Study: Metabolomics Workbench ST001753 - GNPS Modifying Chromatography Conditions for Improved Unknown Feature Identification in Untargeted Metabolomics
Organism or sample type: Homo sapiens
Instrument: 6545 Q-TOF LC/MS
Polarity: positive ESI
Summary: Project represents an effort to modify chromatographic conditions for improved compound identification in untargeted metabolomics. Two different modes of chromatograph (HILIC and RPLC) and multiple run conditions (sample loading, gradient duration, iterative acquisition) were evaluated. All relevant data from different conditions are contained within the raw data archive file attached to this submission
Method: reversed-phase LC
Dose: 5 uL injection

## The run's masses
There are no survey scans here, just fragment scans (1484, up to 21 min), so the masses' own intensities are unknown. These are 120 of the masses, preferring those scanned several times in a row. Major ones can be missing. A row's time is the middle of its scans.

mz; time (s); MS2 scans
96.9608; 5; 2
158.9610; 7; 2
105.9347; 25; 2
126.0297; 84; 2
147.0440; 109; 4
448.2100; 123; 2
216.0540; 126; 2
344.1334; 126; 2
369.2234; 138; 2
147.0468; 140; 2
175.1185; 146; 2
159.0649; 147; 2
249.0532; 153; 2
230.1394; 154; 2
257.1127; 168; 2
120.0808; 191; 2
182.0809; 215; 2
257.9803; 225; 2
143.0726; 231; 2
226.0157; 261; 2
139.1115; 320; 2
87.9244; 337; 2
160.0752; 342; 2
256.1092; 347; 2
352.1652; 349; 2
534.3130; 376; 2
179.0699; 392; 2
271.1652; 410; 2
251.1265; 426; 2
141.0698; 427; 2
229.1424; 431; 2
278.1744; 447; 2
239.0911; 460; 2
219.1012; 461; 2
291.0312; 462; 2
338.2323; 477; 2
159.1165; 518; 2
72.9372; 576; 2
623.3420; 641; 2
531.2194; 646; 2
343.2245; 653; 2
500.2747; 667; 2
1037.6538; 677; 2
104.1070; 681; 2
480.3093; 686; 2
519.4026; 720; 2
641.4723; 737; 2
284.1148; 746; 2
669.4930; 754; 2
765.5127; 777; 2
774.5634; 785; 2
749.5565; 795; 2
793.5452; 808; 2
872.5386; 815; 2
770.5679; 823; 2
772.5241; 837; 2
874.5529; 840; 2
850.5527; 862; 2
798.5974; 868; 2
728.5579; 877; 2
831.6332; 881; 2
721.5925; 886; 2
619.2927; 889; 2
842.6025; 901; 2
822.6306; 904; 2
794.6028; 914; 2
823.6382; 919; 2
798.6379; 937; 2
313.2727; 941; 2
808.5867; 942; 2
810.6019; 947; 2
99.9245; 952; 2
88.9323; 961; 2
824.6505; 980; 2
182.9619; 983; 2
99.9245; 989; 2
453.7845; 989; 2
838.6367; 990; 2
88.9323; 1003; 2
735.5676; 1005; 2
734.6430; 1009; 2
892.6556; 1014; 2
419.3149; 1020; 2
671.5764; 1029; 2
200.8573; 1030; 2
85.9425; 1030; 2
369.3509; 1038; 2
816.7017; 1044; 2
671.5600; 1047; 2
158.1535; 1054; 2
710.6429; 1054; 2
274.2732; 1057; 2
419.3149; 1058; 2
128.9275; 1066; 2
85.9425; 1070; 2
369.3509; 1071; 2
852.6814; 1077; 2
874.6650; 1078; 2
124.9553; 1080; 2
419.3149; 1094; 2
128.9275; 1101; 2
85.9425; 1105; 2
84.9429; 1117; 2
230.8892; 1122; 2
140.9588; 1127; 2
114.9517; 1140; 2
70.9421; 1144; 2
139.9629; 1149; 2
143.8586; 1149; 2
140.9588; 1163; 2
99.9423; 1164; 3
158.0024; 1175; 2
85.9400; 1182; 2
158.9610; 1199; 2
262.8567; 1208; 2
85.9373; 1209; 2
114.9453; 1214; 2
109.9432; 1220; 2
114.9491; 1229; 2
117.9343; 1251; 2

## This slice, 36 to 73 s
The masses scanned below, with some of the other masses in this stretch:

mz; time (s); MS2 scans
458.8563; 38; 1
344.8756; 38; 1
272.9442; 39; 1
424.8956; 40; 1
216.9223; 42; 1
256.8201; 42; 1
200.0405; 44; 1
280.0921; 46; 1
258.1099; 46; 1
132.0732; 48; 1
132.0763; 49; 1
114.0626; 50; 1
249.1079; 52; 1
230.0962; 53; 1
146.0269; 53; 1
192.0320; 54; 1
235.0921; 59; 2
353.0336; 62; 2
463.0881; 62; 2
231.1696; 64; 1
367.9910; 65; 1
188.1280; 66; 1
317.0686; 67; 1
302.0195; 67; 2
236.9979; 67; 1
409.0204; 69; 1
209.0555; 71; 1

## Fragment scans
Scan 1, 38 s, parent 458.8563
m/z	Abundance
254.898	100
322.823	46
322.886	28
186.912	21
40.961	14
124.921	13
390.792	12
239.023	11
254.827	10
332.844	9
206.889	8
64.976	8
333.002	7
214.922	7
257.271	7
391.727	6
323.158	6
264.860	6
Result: Likely inorganic or metal-containing ion.

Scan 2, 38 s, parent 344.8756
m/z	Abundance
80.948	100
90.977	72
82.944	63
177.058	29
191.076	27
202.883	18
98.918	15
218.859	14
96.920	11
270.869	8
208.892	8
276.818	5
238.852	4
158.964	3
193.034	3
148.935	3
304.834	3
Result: Likely inorganic or metal-containing ion.

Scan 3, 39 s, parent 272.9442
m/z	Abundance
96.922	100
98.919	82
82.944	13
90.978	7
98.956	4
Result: Likely inorganic or metal-containing ion.

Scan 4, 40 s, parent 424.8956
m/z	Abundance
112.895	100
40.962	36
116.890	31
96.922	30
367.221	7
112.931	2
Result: Likely inorganic or metal-containing ion.

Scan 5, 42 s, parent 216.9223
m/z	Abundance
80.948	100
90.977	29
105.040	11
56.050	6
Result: Likely inorganic or metal-containing ion.

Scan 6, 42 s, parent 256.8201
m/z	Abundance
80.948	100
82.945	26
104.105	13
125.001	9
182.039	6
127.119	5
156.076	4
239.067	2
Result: Likely inorganic or metal-containing ion.

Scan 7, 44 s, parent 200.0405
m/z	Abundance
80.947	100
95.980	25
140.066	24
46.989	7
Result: Likely inorganic or metal-containing ion.

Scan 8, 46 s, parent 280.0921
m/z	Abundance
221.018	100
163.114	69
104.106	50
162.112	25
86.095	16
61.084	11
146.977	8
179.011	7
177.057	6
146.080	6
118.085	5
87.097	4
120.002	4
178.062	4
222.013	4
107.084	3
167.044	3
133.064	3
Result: [M+Na]+ of C8H20NO6P, probably Glycero-3-phosphocholine, C[N+](C)(C)CCOP(=O)([O-])OCC(O)CO. Class: Glycerophospholipids.
Annotated peaks: m/z 104.106 C5H14NO+ choline; m/z 118.085 C5H12NO2+; m/z 146.080 C6H12NO3+; m/z 162.112 C7H16NO3+; m/z 221.018 C5H11NaO6P+ (*CCOP(=O)([O-])OCC(O)CO)
Ranked candidates for C8H20NO6P [M+Na]+: Glycero-3-phosphocholine, C[N+](C)(C)CCOP(=O)([O-])OCC(O)CO 0.89; none of these 0.11

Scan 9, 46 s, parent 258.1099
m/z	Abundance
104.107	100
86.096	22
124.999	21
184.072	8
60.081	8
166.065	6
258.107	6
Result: Elutes with scan 8, and the two masses fit one molecule, C8H20NO6P, as [M+Na]+ there and [M+H]+ here. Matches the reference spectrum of Glycero-3-phosphocholine. Formula C8H20NO6P, ion [M+H]+, structure C[N+](C)(C)CCOP(=O)([O-])OCC(O)CO.
Annotated peaks: m/z 60.081 C3H10N+; m/z 86.096 C5H12N+; m/z 104.107 C5H14NO+; m/z 124.999 C2H6O4P+; m/z 258.107 C8H21NO6P+ precursor

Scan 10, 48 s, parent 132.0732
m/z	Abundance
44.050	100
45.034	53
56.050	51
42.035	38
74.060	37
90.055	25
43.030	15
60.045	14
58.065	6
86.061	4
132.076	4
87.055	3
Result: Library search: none. No formula scored well. Small ions: 58.065 C3H8N+, 56.050 C3H6N+.

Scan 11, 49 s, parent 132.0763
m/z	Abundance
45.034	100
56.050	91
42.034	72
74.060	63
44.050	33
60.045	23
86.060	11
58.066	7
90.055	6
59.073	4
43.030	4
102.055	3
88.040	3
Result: Likely formula C4H9N3O2 ([M+H]+, ion C4H10N3O2+).
Annotated peaks: m/z 42.034 C2H4N+ (loss of C2H6N2O2); m/z 44.050 C2H6N+ (loss of C2H4N2O2); m/z 45.034 C2H5O+ (loss of C2H5N3O); m/z 56.050 C3H6N+ (loss of CH4N2O2); m/z 58.066 C3H8N+ (loss of CH2N2O2); m/z 60.045 C2H6NO+ (loss of C2H4N2O); m/z 74.060 C3H8NO+ (loss of CH2N2O); m/z 90.055 C3H8NO2+ (loss of CH2N2)

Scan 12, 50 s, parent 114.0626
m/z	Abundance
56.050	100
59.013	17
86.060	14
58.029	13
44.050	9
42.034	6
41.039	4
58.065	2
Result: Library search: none. No formula scored well. Small ions: 44.050 C2H6N+.

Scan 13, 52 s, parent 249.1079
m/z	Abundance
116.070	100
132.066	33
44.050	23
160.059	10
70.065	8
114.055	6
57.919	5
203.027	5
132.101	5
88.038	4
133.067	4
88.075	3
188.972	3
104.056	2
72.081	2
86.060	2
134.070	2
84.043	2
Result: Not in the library, but it fragments like EDTA (O=C(O)CN(CCN(CC(=O)O)CC(=O)O)CC(=O)O) offset by -43.9898 = -CO2. Ion C9H17N2O6+, neutral C9H16N2O6. Treat the relationship as a lead only.
Annotated peaks: m/z 44.050 C2H6N+; m/z 70.065 C4H8N+; m/z 86.060 C4H8NO+; m/z 88.075 C4H10NO+; m/z 114.055 C5H8NO2+; m/z 116.070 C5H10NO2+; m/z 132.066 C5H10NO3+

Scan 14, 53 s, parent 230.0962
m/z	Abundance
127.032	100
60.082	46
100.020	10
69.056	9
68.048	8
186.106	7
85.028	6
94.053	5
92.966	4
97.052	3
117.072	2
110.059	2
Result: C9H16N3O2S, seen as [M]+. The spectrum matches Ergothioneine, O=C(O)C(Cc1c[nH]c(=S)[nH]1)[N+](C)(C)C (MSI level 2). Compound class: Organic acids and derivatives > Carboxylic acids and derivatives.
Annotated peaks: m/z 68.048 C4H6N+; m/z 127.032 C5H7N2S+; m/z 186.106 C8H16N3S+ (loss of CO2)

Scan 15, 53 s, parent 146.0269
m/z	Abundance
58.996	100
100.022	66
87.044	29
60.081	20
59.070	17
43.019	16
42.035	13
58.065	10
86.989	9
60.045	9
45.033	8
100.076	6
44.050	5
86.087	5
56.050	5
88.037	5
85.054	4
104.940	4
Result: Composition C5H8NO2S+; not identified further. May be an in-source fragment.
Annotated peaks: m/z 42.035 C2H4N+; m/z 43.019 C2H3O+; m/z 45.033 C2H5O+; m/z 56.050 C3H6N+ (loss of C2H2O2S); m/z 58.065 C3H8N+ (loss of C2O2S); m/z 58.996 C2H3S+ (loss of C3H5NO2); m/z 60.045 C2H6NO+ (loss of C3H2OS); m/z 86.989 C3H3OS+ (loss of C2H5NO); m/z 87.044 C4H7O2+ (loss of CHNS); m/z 100.022 C4H6NS+ (loss of CH2O2)

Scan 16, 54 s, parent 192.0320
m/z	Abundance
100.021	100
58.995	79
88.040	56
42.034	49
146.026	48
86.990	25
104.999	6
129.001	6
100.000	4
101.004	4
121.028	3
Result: [M+H]+ of C6H9NO4S; best candidate, uncertain: 2-methyl-1,3-thiazolidine-2,4-dicarboxylic acid, CC1(C(=O)O)NC(C(=O)O)CS1. Class: Carboxylic acids and derivatives.
Annotated peaks: m/z 42.034 C2H4N+; m/z 58.995 C2H3S+; m/z 86.990 C3H3OS+; m/z 100.021 C4H6NS+ (loss of C2H4O4); m/z 146.026 C5H8NO2S+ (loss of CH2O2)
Ranked candidates for C6H9NO4S [M+H]+: 2-methyl-1,3-thiazolidine-2,4-dicarboxylic acid, CC1(C(=O)O)NC(C(=O)O)CS1 0.59; 2-(carboxymethyl)-1,3-thiazolidine-4-carboxylic acid, O=C(O)CC1NC(C(=O)O)CS1 0.06; thiomorpholine-3,5-dicarboxylic acid, O=C(O)C1CSCC(C(=O)O)N1 0.06; thiomorpholine-2,5-dicarboxylic acid, O=C(O)C1CSC(C(=O)O)CN1 0.05; 2-methyl-1,3-thiazolidine-2,5-dicarboxylic acid, CC1(C(=O)O)NCC(C(=O)O)S1 0.04; none of these 0.20

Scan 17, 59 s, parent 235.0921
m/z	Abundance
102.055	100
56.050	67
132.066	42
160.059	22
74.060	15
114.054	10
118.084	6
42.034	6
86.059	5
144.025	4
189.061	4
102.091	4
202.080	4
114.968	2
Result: [M+H]+ of C8H14N2O6; a weak lead is Ethylenediaminetriacetic acid, O=C(O)CNCCN(CC(=O)O)CC(=O)O or something close to it.
Annotated peaks: m/z 42.034 C2H4N+; m/z 56.050 C3H6N+; m/z 74.060 C3H8NO+; m/z 86.059 C4H8NO+; m/z 102.055 C4H8NO2+; m/z 102.091 C5H12NO+; m/z 114.054 C5H8NO2+; m/z 132.066 C5H10NO3+; m/z 160.059 C6H10NO4+ (loss of C2H5NO2)
Ranked candidates for C8H14N2O6 [M+H]+: Ethylenediaminetriacetic acid, O=C(O)CNCCN(CC(=O)O)CC(=O)O 0.40; none of these 0.60

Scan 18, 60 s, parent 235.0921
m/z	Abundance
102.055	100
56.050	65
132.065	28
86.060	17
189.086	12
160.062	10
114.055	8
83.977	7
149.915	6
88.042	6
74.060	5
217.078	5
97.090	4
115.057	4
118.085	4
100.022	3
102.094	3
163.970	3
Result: [M+H]+ of C8H14N2O6; a weak lead is Ethylenediaminetriacetic acid, O=C(O)CNCCN(CC(=O)O)CC(=O)O or something close to it. Class: Carboxylic acids and derivatives.
Annotated peaks: m/z 56.050 C3H6N+; m/z 74.060 C3H8NO+; m/z 86.060 C4H8NO+; m/z 102.055 C4H8NO2+; m/z 114.055 C5H8NO2+; m/z 132.065 C5H10NO3+; m/z 189.086 C7H13N2O4+ (loss of CH2O2)
Ranked candidates for C8H14N2O6 [M+H]+: Ethylenediaminetriacetic acid, O=C(O)CNCCN(CC(=O)O)CC(=O)O 0.40; none of these 0.60

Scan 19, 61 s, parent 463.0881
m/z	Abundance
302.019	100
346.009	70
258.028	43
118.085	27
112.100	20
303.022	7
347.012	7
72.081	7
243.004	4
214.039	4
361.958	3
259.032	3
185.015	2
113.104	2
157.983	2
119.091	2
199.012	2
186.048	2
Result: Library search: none. No formula scored well. Small ions: 118.085 C5H12NO2+, 72.081 C4H10N+.

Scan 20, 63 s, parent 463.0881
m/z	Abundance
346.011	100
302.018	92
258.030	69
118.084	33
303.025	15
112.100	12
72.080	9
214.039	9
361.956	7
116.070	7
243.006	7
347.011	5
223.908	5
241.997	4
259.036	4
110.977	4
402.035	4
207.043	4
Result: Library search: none. No formula scored well. Small ions: 116.070 C5H10NO2+, 72.080 C4H10N+.

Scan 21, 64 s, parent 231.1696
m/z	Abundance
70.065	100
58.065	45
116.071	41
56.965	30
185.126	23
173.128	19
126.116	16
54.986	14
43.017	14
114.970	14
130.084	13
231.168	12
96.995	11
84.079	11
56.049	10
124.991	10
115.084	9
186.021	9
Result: Likely formula C11H22N2O3 ([M+H]+, ion C11H23N2O3+).
Annotated peaks: m/z 43.017 C2H3O+; m/z 56.049 C3H6N+; m/z 58.065 C3H8N+; m/z 70.065 C4H8N+; m/z 116.071 C5H10NO2+; m/z 173.128 C8H17N2O2+ (loss of C3H6O); m/z 231.168 C11H23N2O3+ precursor

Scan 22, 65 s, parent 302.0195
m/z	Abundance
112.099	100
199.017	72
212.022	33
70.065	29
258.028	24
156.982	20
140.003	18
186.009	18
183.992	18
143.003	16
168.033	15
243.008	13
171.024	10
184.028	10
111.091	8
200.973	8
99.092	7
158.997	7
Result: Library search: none. No formula scored well. Small ions: 99.092 C5H11N2+, 70.065 C4H8N+.

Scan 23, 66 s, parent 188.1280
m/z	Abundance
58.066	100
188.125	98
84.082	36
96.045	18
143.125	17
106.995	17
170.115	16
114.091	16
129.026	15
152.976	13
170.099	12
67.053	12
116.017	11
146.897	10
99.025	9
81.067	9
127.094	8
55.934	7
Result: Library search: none. No formula scored well. Small ions: 114.091 C6H12NO+, 67.053 C5H7+.

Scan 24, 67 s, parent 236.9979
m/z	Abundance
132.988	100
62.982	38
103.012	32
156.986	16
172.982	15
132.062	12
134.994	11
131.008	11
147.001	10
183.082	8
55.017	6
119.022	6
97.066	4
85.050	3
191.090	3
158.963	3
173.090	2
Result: Likely inorganic or metal-containing ion.

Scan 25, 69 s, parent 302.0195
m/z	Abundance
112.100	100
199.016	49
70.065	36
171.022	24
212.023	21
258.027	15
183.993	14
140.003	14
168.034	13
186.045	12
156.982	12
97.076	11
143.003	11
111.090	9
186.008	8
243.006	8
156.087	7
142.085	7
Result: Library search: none. No formula scored well. Small ions: 97.076 C5H9N2+, 70.065 C4H8N+.

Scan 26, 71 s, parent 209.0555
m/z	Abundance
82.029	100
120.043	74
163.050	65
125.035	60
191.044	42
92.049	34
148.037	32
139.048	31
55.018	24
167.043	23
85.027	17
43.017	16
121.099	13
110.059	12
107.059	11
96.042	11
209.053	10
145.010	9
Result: Tentative composition C9H9N2O4+. Another ion of the same compound would help confirm this.
Annotated peaks: m/z 43.017 C2H3O+; m/z 55.018 C3H3O+; m/z 82.029 C4H4NO+; m/z 92.049 C6H6N+; m/z 110.059 C6H8NO+ (loss of C3HNO3); m/z 125.035 C5H5N2O2+ (loss of C4H4O2); m/z 163.050 C8H7N2O2+ (loss of CH2O2); m/z 191.044 C9H7N2O3+ (loss of H2O)

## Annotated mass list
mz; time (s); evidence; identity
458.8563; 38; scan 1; probably an inorganic or metal-containing ion
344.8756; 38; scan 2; probably an inorganic or metal-containing ion
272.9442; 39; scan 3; probably an inorganic or metal-containing ion
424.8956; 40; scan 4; probably an inorganic or metal-containing ion
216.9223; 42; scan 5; probably an inorganic or metal-containing ion
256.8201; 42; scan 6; probably an inorganic or metal-containing ion
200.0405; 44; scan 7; probably an inorganic or metal-containing ion
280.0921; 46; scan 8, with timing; probably [M+Na]+ of the molecule that gives 258.1099 (putatively Glycero-3-phosphocholine)
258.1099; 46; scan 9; putatively Glycero-3-phosphocholine, C8H20NO6P [M+H]+
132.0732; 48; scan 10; unlabelled
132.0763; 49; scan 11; probably C4H9N3O2 [M+H]+
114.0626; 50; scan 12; unlabelled
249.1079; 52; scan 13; C9H17N2O6+
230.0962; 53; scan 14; putatively Ergothioneine, C9H16N3O2S [M]+
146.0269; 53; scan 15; probably C5H8NO2S+
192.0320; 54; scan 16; tentatively 2-methyl-1,3-thiazolidine-2,4-dicarboxylic acid, C6H9NO4S [M+H]+
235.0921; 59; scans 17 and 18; tentatively Ethylenediaminetriacetic acid or an isomer, C8H14N2O6 [M+H]+
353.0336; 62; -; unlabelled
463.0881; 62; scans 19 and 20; unlabelled
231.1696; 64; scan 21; probably C11H22N2O3 [M+H]+
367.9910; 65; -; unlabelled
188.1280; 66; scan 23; unlabelled
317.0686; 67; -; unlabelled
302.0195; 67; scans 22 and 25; unlabelled
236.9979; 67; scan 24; probably an inorganic or metal-containing ion
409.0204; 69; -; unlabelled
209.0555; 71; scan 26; tentatively C9H9N2O4+

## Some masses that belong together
- At 46 s, 2 masses probably come from one molecule, putatively Glycero-3-phosphocholine (C8H20NO6P): 258.1099 [M+H]+ and 280.0921 [M+Na]+.